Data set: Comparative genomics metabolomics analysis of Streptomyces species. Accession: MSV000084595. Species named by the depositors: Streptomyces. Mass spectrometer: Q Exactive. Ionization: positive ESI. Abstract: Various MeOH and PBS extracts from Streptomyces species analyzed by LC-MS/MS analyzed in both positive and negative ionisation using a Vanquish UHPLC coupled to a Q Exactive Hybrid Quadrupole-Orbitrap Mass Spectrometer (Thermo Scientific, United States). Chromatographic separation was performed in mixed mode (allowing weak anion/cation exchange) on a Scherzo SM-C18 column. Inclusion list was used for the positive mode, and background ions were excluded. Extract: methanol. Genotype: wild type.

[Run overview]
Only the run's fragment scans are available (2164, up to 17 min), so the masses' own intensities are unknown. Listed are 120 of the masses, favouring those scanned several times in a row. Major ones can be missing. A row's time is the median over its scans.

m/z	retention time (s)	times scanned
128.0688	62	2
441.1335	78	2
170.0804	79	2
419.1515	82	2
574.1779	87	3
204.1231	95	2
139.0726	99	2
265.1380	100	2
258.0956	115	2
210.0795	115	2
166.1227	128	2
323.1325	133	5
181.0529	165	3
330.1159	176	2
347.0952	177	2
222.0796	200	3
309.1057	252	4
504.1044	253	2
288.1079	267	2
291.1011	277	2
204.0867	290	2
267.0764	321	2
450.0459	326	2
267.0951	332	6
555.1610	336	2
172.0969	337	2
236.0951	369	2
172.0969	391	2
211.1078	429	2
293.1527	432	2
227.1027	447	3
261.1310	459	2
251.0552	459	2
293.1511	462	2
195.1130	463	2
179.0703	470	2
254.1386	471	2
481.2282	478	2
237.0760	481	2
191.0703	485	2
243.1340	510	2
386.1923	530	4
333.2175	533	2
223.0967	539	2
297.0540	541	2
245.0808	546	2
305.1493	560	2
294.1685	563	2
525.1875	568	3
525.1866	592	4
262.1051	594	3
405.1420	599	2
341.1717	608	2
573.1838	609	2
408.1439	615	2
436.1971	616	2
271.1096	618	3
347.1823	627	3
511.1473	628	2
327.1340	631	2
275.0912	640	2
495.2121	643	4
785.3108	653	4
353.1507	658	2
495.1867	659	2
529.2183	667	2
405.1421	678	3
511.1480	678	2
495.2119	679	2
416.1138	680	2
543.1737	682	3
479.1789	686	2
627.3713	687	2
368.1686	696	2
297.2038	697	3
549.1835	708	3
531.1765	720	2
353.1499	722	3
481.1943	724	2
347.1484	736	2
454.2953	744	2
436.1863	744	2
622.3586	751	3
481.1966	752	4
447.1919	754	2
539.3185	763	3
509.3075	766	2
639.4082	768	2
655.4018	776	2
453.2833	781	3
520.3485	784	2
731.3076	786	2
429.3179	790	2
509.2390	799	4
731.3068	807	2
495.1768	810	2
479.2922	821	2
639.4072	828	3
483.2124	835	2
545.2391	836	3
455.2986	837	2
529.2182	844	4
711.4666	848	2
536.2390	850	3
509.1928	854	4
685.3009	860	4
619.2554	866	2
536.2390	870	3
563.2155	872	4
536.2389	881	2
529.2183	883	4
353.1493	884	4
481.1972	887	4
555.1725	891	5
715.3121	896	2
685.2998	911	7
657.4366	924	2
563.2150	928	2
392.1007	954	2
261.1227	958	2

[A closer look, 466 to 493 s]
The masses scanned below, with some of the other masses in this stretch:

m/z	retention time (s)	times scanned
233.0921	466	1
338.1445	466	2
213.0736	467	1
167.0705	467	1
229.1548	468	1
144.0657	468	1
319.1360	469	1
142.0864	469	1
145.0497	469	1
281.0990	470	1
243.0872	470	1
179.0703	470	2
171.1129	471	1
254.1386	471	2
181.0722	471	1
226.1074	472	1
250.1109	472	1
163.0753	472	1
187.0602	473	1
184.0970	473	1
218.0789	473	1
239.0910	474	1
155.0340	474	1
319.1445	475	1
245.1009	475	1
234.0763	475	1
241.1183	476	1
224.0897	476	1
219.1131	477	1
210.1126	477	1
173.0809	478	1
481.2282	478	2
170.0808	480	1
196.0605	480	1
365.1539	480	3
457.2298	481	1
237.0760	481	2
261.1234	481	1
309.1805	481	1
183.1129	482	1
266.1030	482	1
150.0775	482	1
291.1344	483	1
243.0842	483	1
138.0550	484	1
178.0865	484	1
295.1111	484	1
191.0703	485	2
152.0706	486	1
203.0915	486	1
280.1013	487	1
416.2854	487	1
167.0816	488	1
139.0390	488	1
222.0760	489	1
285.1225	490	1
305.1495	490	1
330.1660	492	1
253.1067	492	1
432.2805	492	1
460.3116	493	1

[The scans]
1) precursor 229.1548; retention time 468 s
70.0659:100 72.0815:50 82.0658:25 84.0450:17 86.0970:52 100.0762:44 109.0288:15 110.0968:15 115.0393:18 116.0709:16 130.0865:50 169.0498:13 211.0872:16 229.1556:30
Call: C11H21N2O3+; most likely C11H20N2O3 as [M+H]+. No structure assigned. Estimated probability 0.82. Class: Carboxylic acids and derivatives.
Fragment ions:
70.0659 C4H8N+ (loss of C7H13NO3)
72.0815 C4H10N+ (loss of C7H11NO3)
82.0658 C5H8N+ (loss of C6H13NO3)
84.0450 C4H6NO+ (loss of C7H15NO2)
86.0970 C5H12N+ (loss of C6H9NO3)
100.0762 C5H10NO+ (loss of C6H11NO2)
109.0288 C6H5O2+
110.0968 C7H12N+ (loss of C4H9NO3)
115.0393 C5H7O3+ (loss of C6H14N2)
116.0709 C5H10NO2+ (loss of C6H11NO)
130.0865 C6H12NO2+ (loss of C5H9NO)
229.1556 C11H21N2O3+ precursor

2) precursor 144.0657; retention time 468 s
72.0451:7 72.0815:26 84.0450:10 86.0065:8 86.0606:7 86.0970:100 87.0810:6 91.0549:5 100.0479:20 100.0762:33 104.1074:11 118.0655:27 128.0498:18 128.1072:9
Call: Ion formula probably C6H10NO3+. Some main peaks are unassigned, so the spectrum may be mixed.

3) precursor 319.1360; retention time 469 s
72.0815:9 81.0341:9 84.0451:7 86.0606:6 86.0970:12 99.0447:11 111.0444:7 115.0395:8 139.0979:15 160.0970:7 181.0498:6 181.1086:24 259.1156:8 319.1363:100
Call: Precursor loses C2H4O2 to 259.1156. By mass alone: 160.0970 C7H14NO3+, 139.0979 C6H11N4+, 115.0395 C5H7O3+, 111.0444 C6H7O2+, 99.0447 C5H7O2+, 86.0970 C5H12N+, 86.0606 C4H8NO+, 84.0451 C4H6NO+, 81.0341 C5H5O+. Candidate ion formulas, none certain: C10H19N6O6+, score 0.27.

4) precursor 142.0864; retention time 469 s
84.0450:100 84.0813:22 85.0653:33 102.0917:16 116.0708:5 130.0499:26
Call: Composition C7H12NO2+; not identified further. Estimated probability 1.00.
Fragment ions:
84.0450 C4H6NO+ (loss of C3H6O)
84.0813 C5H10N+ (loss of C2H2O2)
85.0653 C5H9O+ (loss of C2H3NO)
116.0708 C5H10NO2+ (loss of C2H2)

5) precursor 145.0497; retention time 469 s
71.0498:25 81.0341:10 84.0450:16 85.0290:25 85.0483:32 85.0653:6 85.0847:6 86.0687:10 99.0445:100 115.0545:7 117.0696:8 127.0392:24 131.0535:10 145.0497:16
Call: Composition C6H9O4+; not identified further. Estimated probability 1.00.
Fragment ions:
71.0498 C4H7O+ (loss of C2H2O3)
81.0341 C5H5O+ (loss of CH2O2 + H2O)
85.0290 C4H5O2+ (loss of C2H4O2)
99.0445 C5H7O2+ (loss of CH2O2)
127.0392 C6H7O3+ (loss of H2O)
145.0497 C6H9O4+ precursor

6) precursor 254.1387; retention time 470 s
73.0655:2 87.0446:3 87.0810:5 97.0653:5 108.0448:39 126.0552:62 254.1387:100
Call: Composition C13H20NO4+; not identified further. Estimated probability 0.99.
Fragment ions:
87.0446 C4H7O2+ (loss of C9H13NO2)
87.0810 C5H11O+ (loss of C8H9NO3)
97.0653 C6H9O+ (loss of C7H11NO3)
108.0448 C6H6NO+ (loss of C7H14O3)
126.0552 C6H8NO2+ (loss of C7H12O2)
254.1387 C13H20NO4+ precursor

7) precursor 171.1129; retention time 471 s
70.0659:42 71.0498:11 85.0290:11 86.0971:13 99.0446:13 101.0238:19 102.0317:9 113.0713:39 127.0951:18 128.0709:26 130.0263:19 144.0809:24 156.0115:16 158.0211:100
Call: C8H15N2O2+; most likely C8H14N2O2 as [M+H]+. No structure assigned. Some main peaks are unassigned, so the spectrum may be mixed.

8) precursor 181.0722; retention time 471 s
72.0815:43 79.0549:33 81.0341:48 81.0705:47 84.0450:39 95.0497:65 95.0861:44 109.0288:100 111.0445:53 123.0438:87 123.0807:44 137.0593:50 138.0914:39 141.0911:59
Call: Ion formula probably C7H9N4O2+.

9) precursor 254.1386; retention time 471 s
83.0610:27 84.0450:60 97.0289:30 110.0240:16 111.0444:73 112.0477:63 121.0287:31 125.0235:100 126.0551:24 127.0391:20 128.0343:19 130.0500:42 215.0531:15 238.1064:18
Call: C13H20NO4+; most likely C13H19NO4 as [M+H]+. No structure assigned. Estimated probability 0.76. Class: Carboxylic acids and derivatives. A better scan would help confirm this.
Fragment ions:
84.0450 C4H6NO+ (loss of C9H14O3)
97.0289 C5H5O2+ (loss of C8H15NO2)
110.0240 C5H4NO2+ (loss of C8H16O2)
111.0444 C6H7O2+ (loss of C7H13NO2)
121.0287 C7H5O2+ (loss of C6H15NO2)
125.0235 C6H5O3+ (loss of C7H15NO)
126.0551 C6H8NO2+ (loss of C7H12O2)
127.0391 C6H7O3+ (loss of C7H13NO)
128.0343 C5H6NO3+ (loss of C8H14O)
130.0500 C5H8NO3+ (loss of C8H12O)

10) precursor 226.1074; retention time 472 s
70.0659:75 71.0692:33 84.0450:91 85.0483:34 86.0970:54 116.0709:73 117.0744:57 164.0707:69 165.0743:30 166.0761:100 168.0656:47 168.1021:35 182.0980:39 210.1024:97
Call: Composition C11H16NO4+; not identified further. A better scan would help confirm this. Estimated probability 0.97.
Fragment ions:
70.0659 C4H8N+ (loss of C7H8O4)
84.0450 C4H6NO+ (loss of C7H10O3)
86.0970 C5H12N+ (loss of C6H4O4)
116.0709 C5H10NO2+ (loss of C6H6O2)
164.0707 C9H10NO2+ (loss of C2H6O2)
168.0656 C8H10NO3+ (loss of C3H6O)
168.1021 C9H14NO2+ (loss of C2H2O2)

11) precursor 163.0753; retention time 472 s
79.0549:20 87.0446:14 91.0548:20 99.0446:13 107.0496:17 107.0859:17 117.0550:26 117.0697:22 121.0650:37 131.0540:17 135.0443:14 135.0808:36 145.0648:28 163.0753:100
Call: Composition C10H11O2+; not identified further. Estimated probability 1.00.
Fragment ions:
79.0549 C6H7+ (loss of C4H4O2)
87.0446 C4H7O2+ (loss of C6H4)
91.0548 C7H7+ (loss of C3H4O2)
99.0446 C5H7O2+ (loss of C5H4)
107.0496 C7H7O+ (loss of C3H4O)
107.0859 C8H11+ (loss of C2O2)
117.0697 C9H9+ (loss of CH2O2)
121.0650 C8H9O+ (loss of C2H2O)
135.0443 C8H7O2+ (loss of C2H4)
135.0808 C9H11O+ (loss of CO)
145.0648 C10H9O+ (loss of H2O)
163.0753 C10H11O2+ precursor

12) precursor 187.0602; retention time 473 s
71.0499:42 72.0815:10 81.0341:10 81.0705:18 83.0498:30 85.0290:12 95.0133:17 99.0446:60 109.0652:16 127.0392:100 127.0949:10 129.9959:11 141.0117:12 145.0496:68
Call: C8H11O5+; most likely C8H10O5 as [M+H]+. No structure assigned. Estimated probability 0.85.
Fragment ions:
71.0499 C4H7O+ (loss of C4H4O4)
81.0341 C5H5O+ (loss of C3H6O4)
81.0705 C6H9+ (loss of C2H2O5)
83.0498 C5H7O+ (loss of C3H4O4)
85.0290 C4H5O2+ (loss of C4H6O3)
95.0133 C5H3O2+ (loss of C3H8O3)
99.0446 C5H7O2+ (loss of C3H4O3)
109.0652 C7H9O+ (loss of CH2O4)
127.0392 C6H7O3+ (loss of C2H4O2)
145.0496 C6H9O4+ (loss of C2H2O)

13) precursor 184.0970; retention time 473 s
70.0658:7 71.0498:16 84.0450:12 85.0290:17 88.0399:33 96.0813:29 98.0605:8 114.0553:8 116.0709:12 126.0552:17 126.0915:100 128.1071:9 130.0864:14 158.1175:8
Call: Composition C9H14NO3+; not identified further. Estimated probability 1.00.
Fragment ions:
70.0658 C4H8N+ (loss of C5H6O3)
71.0498 C4H7O+ (loss of C5H7NO2)
84.0450 C4H6NO+ (loss of C5H8O2)
85.0290 C4H5O2+ (loss of C5H9NO)
88.0399 C3H6NO2+ (loss of C6H8O)
96.0813 C6H10N+ (loss of C3H4O3)
98.0605 C5H8NO+ (loss of C4H6O2)
114.0553 C5H8NO2+ (loss of C4H6O)
116.0709 C5H10NO2+ (loss of C4H4O)
126.0552 C6H8NO2+ (loss of C3H6O)
126.0915 C7H12NO+ (loss of C2H2O2)
128.1071 C7H14NO+ (loss of C2O2)
130.0864 C6H12NO2+ (loss of C3H2O)

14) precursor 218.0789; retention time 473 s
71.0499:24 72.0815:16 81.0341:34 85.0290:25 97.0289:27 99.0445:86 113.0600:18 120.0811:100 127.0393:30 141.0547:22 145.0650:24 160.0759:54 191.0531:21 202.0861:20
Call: Composition C10H13NNaO3+; not identified further. Another ion of the same compound would help confirm this. Estimated probability 0.94.
Fragment ions:
71.0499 C4H7O+ (loss of C6H6NNaO2)
72.0815 C4H10N+ (loss of C6H3NaO3)
81.0341 C5H5O+ (loss of C5H8NNaO2)
85.0290 C4H5O2+ (loss of C6H8NNaO)
97.0289 C5H5O2+ (loss of C5H8NNaO)
99.0445 C5H7O2+ (loss of C5H6NNaO)
113.0600 C6H9O2+ (loss of C4H4NNaO)
120.0811 C8H10N+ (loss of C2H3NaO3)
127.0393 C6H7O3+ (loss of C4H6NNa)
141.0547 C7H9O3+ (loss of C3H4NNa)
145.0650 C10H9O+
160.0759 C10H10NO+

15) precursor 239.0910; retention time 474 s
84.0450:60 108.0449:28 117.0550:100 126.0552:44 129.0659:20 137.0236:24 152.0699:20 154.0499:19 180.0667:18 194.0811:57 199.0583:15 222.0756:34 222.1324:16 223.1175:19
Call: By mass alone: 129.0659 C5H9N2O2+, 117.0550 C5H9O3+, 108.0449 C6H6NO+, 84.0450 C4H6NO+.

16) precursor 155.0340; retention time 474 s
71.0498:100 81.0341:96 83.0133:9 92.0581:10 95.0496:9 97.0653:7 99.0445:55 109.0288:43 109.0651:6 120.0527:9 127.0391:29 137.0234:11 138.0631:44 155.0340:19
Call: Likely patulin, O=C1C=C2C(=CCOC2O)O1 or a close isomer (C7H6O4, [M+H]+). Estimated probability 0.74.
Candidates for C7H6O4 [M+H]+, with the chance of each:
patulin, O=C1C=C2C(=CCOC2O)O1: 0.49
neopatulin, O=C1C=C2COC(O)C=C2O1: 0.06
other: 0.45
Fragment ions:
71.0498 C4H7O+ (loss of C3O3)
81.0341 C5H5O+ (loss of C2H2O3)
83.0133 C4H3O2+ (loss of C3H4O2)
99.0445 C5H7O2+ (loss of C2O2)
109.0288 C6H5O2+ (loss of CH2O2)
127.0391 C6H7O3+ (loss of CO)
137.0234 C7H5O3+ (loss of H2O)
155.0340 C7H7O4+ precursor

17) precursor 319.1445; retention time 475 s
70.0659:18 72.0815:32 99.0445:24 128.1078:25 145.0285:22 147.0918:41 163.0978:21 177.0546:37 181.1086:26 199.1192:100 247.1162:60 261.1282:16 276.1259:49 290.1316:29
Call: By mass alone: 147.0918 C9H11N2+, 128.1078 C7H14NO+, 99.0445 C5H7O2+.

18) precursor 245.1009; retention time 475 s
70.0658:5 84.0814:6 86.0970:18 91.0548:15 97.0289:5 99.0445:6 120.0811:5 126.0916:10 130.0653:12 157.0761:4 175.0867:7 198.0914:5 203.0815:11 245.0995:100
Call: By mass alone: 126.0916 C7H12NO+, 120.0811 C8H10N+, 99.0445 C5H7O2+, 97.0289 C5H5O2+, 91.0548 C7H7+, 86.0970 C5H12N+, 84.0814 C5H10N+.

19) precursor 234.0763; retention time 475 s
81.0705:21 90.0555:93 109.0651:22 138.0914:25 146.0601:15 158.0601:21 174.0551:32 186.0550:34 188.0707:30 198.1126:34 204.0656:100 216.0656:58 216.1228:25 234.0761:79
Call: Composition C12H12NO4+; not identified further. Estimated probability 0.99.
Fragment ions:
81.0705 C6H9+ (loss of C6H3NO4)
109.0651 C7H9O+ (loss of C5H3NO3)
146.0601 C9H8NO+ (loss of C3H4O3)
158.0601 C10H8NO+ (loss of C2H4O3)
174.0551 C10H8NO2+ (loss of C2H4O2)
186.0550 C11H8NO2+ (loss of CH4O2)
188.0707 C11H10NO2+ (loss of CH2O2)
204.0656 C11H10NO3+ (loss of CH2O)
216.0656 C12H10NO3+ (loss of H2O)
234.0761 C12H12NO4+ precursor

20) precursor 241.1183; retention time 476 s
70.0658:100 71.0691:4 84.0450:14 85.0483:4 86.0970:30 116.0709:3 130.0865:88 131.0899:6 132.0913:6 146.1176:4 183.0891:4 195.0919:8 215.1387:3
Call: Composition C11H17N2O4+; not identified further. Estimated probability 0.99.
Fragment ions:
70.0658 C4H8N+ (loss of C7H9NO4)
84.0450 C4H6NO+ (loss of C7H11NO3)
86.0970 C5H12N+ (loss of C6H5NO4)
130.0865 C6H12NO2+ (loss of C5H5NO2)

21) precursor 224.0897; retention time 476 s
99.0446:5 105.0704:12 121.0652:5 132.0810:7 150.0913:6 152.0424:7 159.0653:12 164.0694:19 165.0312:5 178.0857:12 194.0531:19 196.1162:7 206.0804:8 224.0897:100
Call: Precursor loses H2O to 206.0804, CH2O2 to 178.0857, C2H4O2 to 164.0694. By mass alone: 159.0653 C7H11O4+, 99.0446 C5H7O2+.

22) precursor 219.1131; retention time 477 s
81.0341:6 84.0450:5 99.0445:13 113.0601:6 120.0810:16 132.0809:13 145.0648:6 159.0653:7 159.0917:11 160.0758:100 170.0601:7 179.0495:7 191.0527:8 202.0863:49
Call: C12H15N2O2+; most likely C12H14N2O2 as [M+H]+. No structure assigned. Estimated probability 0.95.
Fragment ions:
81.0341 C5H5O+ (loss of C7H10N2O)
84.0450 C4H6NO+ (loss of C8H9NO)
99.0445 C5H7O2+ (loss of C7H8N2)
113.0601 C6H9O2+ (loss of C6H6N2)
120.0810 C8H10N+ (loss of C4H5NO2)
132.0809 C9H10N+ (loss of C3H5NO2)
145.0648 C10H9O+ (loss of C2H6N2O)
159.0917 C10H11N2+ (loss of C2H4O2)
160.0758 C10H10NO+ (loss of C2H5NO)
170.0601 C11H8NO+
202.0863 C12H12NO2+ (loss of NH3)

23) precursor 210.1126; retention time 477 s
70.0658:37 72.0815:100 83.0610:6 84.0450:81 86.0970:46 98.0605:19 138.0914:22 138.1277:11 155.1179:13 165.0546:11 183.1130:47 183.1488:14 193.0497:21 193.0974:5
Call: Ion formula probably C11H16NO3+. Estimated probability 0.78.
Fragment ions:
70.0658 C4H8N+ (loss of C7H8O3)
72.0815 C4H10N+ (loss of C7H6O3)
84.0450 C4H6NO+ (loss of C7H10O2)
86.0970 C5H12N+ (loss of C6H4O3)
98.0605 C5H8NO+ (loss of C6H8O2)
138.0914 C8H12NO+ (loss of C3H4O2)
138.1277 C9H16N+ (loss of C2O3)
165.0546 C9H9O3+ (loss of C2H7N)

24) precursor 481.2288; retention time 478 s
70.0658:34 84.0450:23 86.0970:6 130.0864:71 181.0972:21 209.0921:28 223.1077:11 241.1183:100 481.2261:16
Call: Composition C22H33N4O8+; not identified further. Estimated probability 0.90. Class: Polypeptides. A better scan would help confirm this.
Fragment ions:
70.0658 C4H8N+
84.0450 C4H6NO+
86.0970 C5H12N+
130.0864 C6H12NO2+
181.0972 C9H13N2O2+
209.0921 C10H13N2O3+
223.1077 C11H15N2O3+
241.1183 C11H17N2O4+
481.2261 C22H33N4O8+ precursor

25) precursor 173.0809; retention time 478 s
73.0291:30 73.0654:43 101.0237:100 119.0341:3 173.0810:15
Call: Composition C8H13O4+; not identified further. Estimated probability 1.00.
Fragment ions:
73.0291 C3H5O2+ (loss of C5H8O2)
73.0654 C4H9O+ (loss of C4H4O3)
101.0237 C4H5O3+ (loss of C4H8O)
173.0810 C8H13O4+ precursor

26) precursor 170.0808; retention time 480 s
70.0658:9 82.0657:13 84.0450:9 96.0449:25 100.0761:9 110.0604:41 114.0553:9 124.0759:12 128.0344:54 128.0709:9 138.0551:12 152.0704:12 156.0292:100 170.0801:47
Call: Ion formula probably C8H12NO3+. Estimated probability 0.59.
Fragment ions:
70.0658 C4H8N+ (loss of C4H4O3)
82.0657 C5H8N+ (loss of C3H4O3)
84.0450 C4H6NO+ (loss of C4H6O2)
96.0449 C5H6NO+ (loss of C3H6O2)
100.0761 C5H10NO+ (loss of C3H2O2)
110.0604 C6H8NO+ (loss of C2H4O2)
114.0553 C5H8NO2+ (loss of C3H4O)
124.0759 C7H10NO+ (loss of CH2O2)
128.0344 C5H6NO3+ (loss of C3H6)
128.0709 C6H10NO2+ (loss of C2H2O)
138.0551 C7H8NO2+ (loss of CH4O)
152.0704 C8H10NO2+ (loss of H2O)
170.0801 C8H12NO3+ precursor

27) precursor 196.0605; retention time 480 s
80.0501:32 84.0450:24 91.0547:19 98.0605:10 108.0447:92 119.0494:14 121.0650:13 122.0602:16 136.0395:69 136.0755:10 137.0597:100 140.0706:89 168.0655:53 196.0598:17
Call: Composition C9H10NO4+; not identified further. Estimated probability 1.00.
Fragment ions:
80.0501 C5H6N+ (loss of C4H4O4)
84.0450 C4H6NO+ (loss of C5H4O3)
91.0547 C7H7+ (loss of C2H3NO4)
98.0605 C5H8NO+ (loss of C4H2O3)
108.0447 C6H6NO+ (loss of C3H4O3)
119.0494 C8H7O+ (loss of CH3NO3)
121.0650 C8H9O+ (loss of CHNO3)
122.0602 C7H8NO+ (loss of C2H2O3)
136.0395 C7H6NO2+ (loss of C2H4O2)
137.0597 C8H9O2+ (loss of CHNO2)
140.0706 C7H10NO2+ (loss of C2O2)
168.0655 C8H10NO3+ (loss of CO)
196.0598 C9H10NO4+ precursor

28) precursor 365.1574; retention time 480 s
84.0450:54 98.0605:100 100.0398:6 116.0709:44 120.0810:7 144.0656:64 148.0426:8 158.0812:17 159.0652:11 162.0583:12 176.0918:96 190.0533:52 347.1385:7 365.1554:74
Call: By mass alone: 158.0812 C7H12NO3+, 144.0656 C6H10NO3+, 120.0810 C8H10N+, 116.0709 C5H10NO2+, 100.0398 C4H6NO2+, 98.0605 C5H8NO+, 84.0450 C4H6NO+.

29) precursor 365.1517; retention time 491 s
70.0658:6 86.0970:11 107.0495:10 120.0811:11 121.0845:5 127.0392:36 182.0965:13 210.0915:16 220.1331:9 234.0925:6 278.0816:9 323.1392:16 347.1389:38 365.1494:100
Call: By mass alone: 127.0392 C6H7O3+, 120.0811 C8H10N+, 107.0495 C7H7O+, 86.0970 C5H12N+.

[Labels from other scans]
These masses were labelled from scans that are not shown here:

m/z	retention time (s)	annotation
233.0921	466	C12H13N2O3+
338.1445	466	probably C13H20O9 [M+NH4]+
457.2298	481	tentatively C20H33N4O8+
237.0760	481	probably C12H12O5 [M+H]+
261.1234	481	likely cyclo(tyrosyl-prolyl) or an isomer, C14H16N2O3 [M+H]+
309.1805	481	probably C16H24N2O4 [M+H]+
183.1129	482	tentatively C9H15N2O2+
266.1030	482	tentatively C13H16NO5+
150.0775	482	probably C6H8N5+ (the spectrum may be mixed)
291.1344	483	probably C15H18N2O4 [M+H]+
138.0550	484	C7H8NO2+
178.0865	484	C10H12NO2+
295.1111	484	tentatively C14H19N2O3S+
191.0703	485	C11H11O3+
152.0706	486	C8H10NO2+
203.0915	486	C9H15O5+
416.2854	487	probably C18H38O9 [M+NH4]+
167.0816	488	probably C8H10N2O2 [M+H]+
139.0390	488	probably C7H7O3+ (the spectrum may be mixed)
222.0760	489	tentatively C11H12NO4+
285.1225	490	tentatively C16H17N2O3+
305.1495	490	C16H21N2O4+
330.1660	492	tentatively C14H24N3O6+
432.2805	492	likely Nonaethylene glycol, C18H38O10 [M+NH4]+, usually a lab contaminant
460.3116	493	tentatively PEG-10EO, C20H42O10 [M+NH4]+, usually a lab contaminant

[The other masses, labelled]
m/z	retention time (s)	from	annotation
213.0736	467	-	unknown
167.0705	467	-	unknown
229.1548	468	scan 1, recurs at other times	probably C11H20N2O3 [M+H]+ (perhaps background, or a peak's tail)
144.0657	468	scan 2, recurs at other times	tentatively C6H10NO3+ (the spectrum may be mixed) (perhaps background, or a peak's tail)
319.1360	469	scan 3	unknown
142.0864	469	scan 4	C7H12NO2+
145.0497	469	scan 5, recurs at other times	C6H9O4+ (perhaps background, or a peak's tail)
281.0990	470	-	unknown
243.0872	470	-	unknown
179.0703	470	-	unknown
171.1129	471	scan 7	probably C8H14N2O2 [M+H]+ (the spectrum may be mixed)
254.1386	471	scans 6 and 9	probably C13H19NO4 [M+H]+
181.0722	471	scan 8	tentatively C7H9N4O2+
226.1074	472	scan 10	probably C11H16NO4+
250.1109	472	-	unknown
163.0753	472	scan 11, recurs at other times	C10H11O2+ (perhaps background, or a peak's tail)
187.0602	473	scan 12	probably C8H10O5 [M+H]+
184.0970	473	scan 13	C9H14NO3+
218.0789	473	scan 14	probably C10H13NNaO3+
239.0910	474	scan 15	unknown
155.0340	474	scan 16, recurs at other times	likely patulin or an isomer, C7H6O4 [M+H]+ (perhaps background, or a peak's tail)
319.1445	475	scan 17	unknown
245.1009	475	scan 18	unknown
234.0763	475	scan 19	C12H12NO4+
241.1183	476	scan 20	C11H17N2O4+
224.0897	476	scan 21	unknown
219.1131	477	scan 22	probably C12H14N2O2 [M+H]+
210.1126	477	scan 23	tentatively C11H16NO3+
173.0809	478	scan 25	C8H13O4+
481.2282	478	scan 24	probably C22H33N4O8+
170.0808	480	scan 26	tentatively C8H12NO3+
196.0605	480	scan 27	C9H10NO4+
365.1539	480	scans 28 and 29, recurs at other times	unknown (perhaps background, or a peak's tail)
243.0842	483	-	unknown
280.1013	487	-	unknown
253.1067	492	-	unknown